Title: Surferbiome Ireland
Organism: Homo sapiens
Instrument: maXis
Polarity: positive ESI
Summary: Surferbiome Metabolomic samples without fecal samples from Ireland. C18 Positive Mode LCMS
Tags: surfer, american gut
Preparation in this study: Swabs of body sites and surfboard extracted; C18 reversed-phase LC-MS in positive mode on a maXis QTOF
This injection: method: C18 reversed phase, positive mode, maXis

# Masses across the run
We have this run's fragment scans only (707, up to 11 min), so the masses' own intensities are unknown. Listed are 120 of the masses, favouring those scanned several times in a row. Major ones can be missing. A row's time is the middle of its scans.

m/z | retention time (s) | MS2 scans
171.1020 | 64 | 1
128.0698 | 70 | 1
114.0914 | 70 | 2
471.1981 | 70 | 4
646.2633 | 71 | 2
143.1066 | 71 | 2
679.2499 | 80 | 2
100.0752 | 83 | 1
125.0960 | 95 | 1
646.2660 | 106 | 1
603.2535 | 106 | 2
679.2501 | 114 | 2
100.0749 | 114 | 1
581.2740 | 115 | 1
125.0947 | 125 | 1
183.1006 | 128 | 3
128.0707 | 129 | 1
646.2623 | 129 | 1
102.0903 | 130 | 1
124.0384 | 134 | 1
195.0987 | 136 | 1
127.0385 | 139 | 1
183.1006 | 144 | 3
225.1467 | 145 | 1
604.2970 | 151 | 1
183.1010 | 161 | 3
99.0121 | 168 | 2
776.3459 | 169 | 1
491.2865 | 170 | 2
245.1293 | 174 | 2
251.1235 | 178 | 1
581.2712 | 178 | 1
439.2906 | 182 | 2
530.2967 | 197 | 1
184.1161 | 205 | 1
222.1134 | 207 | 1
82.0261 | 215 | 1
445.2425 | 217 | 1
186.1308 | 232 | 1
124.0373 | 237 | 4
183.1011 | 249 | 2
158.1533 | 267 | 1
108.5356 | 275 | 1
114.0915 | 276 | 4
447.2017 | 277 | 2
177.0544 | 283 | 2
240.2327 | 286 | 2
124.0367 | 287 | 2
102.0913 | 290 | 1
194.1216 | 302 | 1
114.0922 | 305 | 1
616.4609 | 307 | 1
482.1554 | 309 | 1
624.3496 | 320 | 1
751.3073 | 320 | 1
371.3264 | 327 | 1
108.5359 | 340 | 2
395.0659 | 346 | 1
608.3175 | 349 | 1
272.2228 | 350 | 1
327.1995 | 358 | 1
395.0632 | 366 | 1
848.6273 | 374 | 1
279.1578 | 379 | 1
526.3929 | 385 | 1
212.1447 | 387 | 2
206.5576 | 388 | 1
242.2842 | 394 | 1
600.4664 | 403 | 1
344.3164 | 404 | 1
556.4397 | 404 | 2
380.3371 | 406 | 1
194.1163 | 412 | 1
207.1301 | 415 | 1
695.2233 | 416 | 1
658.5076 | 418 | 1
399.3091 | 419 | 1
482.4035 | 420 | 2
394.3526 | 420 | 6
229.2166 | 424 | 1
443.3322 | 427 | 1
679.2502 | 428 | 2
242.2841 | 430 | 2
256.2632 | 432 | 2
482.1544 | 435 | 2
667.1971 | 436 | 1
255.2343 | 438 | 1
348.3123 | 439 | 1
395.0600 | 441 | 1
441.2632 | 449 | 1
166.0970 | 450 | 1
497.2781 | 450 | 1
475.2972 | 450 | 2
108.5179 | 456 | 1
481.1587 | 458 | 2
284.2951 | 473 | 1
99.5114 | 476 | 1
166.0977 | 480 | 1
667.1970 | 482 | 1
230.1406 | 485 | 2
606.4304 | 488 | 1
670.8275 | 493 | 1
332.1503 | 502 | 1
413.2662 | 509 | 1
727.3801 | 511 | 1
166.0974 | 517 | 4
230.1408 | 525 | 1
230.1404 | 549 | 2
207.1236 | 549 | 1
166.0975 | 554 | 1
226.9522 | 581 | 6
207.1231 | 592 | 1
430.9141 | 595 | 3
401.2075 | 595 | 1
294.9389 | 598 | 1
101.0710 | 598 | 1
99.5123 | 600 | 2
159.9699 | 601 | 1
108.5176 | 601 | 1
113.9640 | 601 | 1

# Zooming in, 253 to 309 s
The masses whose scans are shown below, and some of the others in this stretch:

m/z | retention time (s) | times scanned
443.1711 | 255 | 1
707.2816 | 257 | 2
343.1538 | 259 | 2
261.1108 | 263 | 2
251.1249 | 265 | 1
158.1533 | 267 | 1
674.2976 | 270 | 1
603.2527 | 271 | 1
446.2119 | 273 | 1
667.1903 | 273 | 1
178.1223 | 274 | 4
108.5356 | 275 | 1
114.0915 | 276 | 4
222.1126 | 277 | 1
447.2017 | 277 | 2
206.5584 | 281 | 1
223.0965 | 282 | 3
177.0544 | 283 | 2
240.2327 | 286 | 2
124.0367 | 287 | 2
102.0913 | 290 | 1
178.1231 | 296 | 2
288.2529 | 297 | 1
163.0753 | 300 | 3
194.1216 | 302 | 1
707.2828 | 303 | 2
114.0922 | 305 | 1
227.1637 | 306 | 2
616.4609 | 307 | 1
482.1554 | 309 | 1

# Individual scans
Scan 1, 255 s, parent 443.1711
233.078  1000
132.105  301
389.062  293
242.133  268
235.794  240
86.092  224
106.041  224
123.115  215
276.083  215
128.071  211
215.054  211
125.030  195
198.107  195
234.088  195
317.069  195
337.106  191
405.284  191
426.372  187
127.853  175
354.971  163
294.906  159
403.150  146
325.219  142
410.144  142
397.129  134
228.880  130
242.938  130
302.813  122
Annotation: Neutral losses: C2H6O to 397.129. Low-mass fragments fit 128.071 C6H10NO2+.

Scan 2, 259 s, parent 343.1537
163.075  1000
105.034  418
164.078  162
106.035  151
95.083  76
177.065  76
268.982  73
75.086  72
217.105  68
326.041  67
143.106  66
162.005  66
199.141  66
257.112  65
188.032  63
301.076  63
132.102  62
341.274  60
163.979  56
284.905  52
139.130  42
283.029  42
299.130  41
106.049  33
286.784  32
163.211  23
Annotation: [M+H]+ of C20H22O5; best candidate, uncertain: Di(propylene glycol) dibenzoate, CC(COCC(C)OC(=O)c1ccccc1)OC(=O)c1ccccc1. This scan alone may not settle the call.
Assigned peaks: 105.034 C7H5O+; 143.106 C8H15O2+; 163.075 C10H11O2+
Chance of each structure for C20H22O5 [M+H]+: Di(propylene glycol) dibenzoate, CC(COCC(C)OC(=O)c1ccccc1)OC(=O)c1ccccc1: 0.57; 2-(2-benzoyloxypropoxy)propyl benzoate, CC(COC(=O)c1ccccc1)OCC(C)OC(=O)c1ccccc1: 0.07; 3-(3-benzoyloxypropoxy)propyl benzoate, O=C(OCCCOCCCOC(=O)c1ccccc1)c1ccccc1: 0.06; other: 0.30

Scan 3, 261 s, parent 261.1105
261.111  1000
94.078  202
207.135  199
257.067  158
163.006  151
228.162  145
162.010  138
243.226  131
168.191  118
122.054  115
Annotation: Tentative composition C13H18NaO4+. Another ion of the same compound would help confirm this.

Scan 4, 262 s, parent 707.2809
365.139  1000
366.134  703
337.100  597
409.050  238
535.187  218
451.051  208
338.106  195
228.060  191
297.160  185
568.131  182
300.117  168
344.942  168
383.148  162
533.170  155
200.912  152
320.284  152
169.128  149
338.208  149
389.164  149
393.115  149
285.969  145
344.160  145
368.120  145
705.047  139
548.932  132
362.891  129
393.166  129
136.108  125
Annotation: [2M+Na]+ of C20H22O5; a weak lead is Di(propylene glycol) dibenzoate, CC(COCC(C)OC(=O)c1ccccc1)OC(=O)c1ccccc1 or something close to it. Another ion of the same compound would help confirm this.
Assigned peaks: 365.139 C22H21O5+; 368.120 C28H16O+•; 393.115 C17H22NaO9+; 393.166 C22H26NaO5+; 535.187 C37H27O4+; 568.131 C30H25NaO10+•

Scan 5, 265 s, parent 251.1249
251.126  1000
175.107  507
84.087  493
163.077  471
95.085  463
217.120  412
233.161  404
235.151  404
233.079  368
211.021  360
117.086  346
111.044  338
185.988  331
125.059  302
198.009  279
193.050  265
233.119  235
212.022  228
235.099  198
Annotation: Tentative composition C12H20NaO4+. Another ion of the same compound would help confirm this. Much of the strong signal is not assigned to this ion.

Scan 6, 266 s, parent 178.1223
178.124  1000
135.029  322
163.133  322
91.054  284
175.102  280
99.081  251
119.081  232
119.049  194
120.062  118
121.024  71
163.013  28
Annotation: Tentative composition C11H16NO+. This scan alone may not settle the call.

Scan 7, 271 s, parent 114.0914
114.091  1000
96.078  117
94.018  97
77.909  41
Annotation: Composition C6H12NO+; not identified further.

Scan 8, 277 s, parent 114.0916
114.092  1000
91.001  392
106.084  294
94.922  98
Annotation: Composition C6H12NO+; not identified further.

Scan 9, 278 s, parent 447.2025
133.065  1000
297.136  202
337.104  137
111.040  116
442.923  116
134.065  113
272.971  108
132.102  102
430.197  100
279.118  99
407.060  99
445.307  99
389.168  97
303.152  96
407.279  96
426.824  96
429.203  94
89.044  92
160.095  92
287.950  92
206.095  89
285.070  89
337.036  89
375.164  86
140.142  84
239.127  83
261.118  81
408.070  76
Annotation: Tentative composition C24H31O8+.
Assigned peaks: 133.065 C9H9O+; 239.127 C13H19O4+; 430.197 C24H30O7+•

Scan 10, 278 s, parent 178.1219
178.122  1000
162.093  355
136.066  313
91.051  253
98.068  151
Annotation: Tentative composition C11H16NO+. This scan alone may not settle the call.

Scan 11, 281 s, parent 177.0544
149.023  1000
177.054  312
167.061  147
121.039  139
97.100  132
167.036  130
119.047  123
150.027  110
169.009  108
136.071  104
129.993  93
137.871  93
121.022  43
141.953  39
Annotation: Tentative composition C10H9O3+.
Assigned peaks: 149.023 C8H5O3+; 177.054 C10H9O3+ (precursor)

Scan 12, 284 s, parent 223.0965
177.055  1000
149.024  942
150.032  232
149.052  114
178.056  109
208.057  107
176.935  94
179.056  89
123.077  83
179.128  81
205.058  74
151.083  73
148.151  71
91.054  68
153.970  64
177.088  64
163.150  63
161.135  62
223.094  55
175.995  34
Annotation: Likely Diethyl phthalate, CCOC(=O)c1ccccc1C(=O)OCC (C12H14O4, [M+H]+). This scan alone may not settle the call.
Assigned peaks: 91.054 C7H7+; 149.024 C8H5O3+; 150.032 C8H6O3+•; 177.055 C10H9O3+; 223.094 C12H15O4+ (precursor)
Chance of each structure for C12H14O4 [M+H]+: Diethyl phthalate, CCOC(=O)c1ccccc1C(=O)OCC: 0.80; other: 0.20

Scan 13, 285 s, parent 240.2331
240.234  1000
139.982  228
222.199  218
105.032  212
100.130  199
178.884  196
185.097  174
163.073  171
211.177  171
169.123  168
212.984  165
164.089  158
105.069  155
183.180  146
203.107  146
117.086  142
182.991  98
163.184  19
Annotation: Tentative composition C15H30NO+. Possibly formed in the source.

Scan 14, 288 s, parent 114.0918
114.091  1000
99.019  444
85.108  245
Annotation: Tentative composition C6H12NO+. This scan alone may not settle the call.

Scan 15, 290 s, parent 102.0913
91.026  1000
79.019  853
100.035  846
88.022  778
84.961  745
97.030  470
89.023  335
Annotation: Tentative composition C5H12NO+. Much of the strong signal is not assigned to this ion.

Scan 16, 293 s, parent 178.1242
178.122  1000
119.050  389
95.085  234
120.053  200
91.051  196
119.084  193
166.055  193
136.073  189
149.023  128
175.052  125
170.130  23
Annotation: Tentative composition C11H16NO+. This scan alone may not settle the call.

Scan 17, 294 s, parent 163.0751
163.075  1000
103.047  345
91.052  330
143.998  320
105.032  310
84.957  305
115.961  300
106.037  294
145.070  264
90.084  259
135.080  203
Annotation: Tentative composition C10H11O2+. Possibly formed in the source. Much of the strong signal is not assigned to this ion.

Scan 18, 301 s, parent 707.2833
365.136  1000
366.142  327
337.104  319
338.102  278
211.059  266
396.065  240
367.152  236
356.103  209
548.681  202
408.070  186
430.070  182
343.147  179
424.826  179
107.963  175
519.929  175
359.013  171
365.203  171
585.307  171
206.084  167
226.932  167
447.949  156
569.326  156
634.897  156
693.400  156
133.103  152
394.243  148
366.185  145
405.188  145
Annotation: Composition C40H44NaO10+; not identified further. Another ion of the same compound would help confirm this.

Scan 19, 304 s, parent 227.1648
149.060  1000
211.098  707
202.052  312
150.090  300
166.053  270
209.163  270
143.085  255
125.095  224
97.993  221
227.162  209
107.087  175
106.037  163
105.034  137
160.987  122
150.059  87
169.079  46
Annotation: Tentative composition C13H23O3+. This scan alone may not settle the call. Much of the strong signal is not assigned to this ion.

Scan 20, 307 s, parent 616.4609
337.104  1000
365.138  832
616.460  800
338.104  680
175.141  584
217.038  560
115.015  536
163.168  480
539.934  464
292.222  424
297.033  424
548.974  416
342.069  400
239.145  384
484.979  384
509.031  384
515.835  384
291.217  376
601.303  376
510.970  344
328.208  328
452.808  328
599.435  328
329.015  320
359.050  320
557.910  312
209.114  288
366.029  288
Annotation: Neutral losses: NH3 to 599.435.

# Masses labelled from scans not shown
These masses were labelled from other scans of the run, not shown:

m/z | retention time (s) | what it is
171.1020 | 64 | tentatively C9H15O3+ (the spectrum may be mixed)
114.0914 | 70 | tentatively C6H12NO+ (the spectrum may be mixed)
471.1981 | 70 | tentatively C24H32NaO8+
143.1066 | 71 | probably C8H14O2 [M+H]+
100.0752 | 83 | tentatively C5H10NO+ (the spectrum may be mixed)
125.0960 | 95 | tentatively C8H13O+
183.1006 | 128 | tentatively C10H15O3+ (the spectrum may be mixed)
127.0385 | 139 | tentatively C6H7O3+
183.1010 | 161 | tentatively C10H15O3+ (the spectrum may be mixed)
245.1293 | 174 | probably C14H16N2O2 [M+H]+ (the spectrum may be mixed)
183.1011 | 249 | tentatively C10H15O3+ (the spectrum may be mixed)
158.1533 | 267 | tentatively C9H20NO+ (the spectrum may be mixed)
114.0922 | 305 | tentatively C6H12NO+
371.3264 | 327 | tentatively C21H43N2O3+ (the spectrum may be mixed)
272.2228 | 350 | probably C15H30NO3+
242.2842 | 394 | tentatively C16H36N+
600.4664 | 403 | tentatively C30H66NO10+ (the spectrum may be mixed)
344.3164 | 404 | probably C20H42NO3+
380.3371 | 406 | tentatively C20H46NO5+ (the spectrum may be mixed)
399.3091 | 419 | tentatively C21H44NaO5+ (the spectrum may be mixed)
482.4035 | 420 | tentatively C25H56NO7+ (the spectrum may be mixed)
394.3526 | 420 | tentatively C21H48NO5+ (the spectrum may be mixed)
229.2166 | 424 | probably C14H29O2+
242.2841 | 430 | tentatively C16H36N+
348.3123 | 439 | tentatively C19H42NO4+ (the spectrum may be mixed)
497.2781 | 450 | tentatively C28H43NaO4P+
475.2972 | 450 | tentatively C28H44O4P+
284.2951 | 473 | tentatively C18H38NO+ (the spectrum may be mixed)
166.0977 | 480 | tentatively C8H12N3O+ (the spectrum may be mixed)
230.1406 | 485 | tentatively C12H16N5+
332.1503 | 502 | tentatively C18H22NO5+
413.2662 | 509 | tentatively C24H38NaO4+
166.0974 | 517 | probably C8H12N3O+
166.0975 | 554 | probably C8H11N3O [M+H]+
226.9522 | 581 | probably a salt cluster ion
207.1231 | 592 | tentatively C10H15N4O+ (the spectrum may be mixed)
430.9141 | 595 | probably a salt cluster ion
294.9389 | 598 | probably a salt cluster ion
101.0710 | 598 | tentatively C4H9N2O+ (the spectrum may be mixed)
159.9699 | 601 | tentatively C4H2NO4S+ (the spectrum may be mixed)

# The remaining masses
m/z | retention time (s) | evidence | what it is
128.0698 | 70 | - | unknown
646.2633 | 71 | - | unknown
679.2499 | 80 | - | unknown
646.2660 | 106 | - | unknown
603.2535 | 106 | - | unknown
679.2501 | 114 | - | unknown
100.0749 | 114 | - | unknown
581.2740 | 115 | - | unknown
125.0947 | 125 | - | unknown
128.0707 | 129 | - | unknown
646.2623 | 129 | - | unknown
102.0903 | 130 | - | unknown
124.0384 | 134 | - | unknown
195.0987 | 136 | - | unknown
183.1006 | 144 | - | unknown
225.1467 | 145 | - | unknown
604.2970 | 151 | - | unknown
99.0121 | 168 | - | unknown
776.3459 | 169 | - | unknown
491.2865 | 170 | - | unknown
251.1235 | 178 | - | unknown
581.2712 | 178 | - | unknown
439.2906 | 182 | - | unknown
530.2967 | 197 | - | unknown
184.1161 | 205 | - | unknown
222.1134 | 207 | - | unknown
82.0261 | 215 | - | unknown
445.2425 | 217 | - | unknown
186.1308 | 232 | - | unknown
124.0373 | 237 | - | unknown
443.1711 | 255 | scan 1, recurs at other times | unknown (perhaps background, or a peak's tail)
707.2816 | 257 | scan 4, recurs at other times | tentatively Di(propylene glycol) dibenzoate or an isomer, C20H22O5 [2M+Na]+, usually a lab contaminant (perhaps background, or a peak's tail)
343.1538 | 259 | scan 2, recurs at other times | tentatively Di(propylene glycol) dibenzoate, C20H22O5 [M+H]+, usually a lab contaminant (perhaps background, or a peak's tail)
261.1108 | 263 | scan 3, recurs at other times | tentatively C13H18NaO4+ (perhaps background, or a peak's tail)
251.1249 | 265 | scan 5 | tentatively C12H20NaO4+ (the spectrum may be mixed)
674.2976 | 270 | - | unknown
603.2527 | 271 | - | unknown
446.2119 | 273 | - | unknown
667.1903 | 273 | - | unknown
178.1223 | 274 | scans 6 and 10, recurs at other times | tentatively C11H16NO+ (perhaps background, or a peak's tail)
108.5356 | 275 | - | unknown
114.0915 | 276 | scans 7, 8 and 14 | probably C6H12NO+
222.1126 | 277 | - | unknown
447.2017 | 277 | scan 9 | tentatively C24H31O8+
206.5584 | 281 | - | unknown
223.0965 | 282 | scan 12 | likely Diethyl phthalate, C12H14O4 [M+H]+, usually a lab contaminant
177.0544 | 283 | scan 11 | tentatively C10H9O3+
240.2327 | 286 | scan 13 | tentatively C15H30NO+
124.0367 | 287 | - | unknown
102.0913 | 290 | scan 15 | tentatively C5H12NO+ (the spectrum may be mixed)
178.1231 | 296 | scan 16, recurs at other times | tentatively C11H16NO+ (perhaps background, or a peak's tail)
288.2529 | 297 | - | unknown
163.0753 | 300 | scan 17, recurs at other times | tentatively C10H11O2+ (the spectrum may be mixed) (perhaps background, or a peak's tail)
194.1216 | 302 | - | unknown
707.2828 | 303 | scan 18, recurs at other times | probably C40H44NaO10+ (perhaps background, or a peak's tail)
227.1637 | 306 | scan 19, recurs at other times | tentatively C13H23O3+ (the spectrum may be mixed) (perhaps background, or a peak's tail)
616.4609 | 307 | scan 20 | unknown
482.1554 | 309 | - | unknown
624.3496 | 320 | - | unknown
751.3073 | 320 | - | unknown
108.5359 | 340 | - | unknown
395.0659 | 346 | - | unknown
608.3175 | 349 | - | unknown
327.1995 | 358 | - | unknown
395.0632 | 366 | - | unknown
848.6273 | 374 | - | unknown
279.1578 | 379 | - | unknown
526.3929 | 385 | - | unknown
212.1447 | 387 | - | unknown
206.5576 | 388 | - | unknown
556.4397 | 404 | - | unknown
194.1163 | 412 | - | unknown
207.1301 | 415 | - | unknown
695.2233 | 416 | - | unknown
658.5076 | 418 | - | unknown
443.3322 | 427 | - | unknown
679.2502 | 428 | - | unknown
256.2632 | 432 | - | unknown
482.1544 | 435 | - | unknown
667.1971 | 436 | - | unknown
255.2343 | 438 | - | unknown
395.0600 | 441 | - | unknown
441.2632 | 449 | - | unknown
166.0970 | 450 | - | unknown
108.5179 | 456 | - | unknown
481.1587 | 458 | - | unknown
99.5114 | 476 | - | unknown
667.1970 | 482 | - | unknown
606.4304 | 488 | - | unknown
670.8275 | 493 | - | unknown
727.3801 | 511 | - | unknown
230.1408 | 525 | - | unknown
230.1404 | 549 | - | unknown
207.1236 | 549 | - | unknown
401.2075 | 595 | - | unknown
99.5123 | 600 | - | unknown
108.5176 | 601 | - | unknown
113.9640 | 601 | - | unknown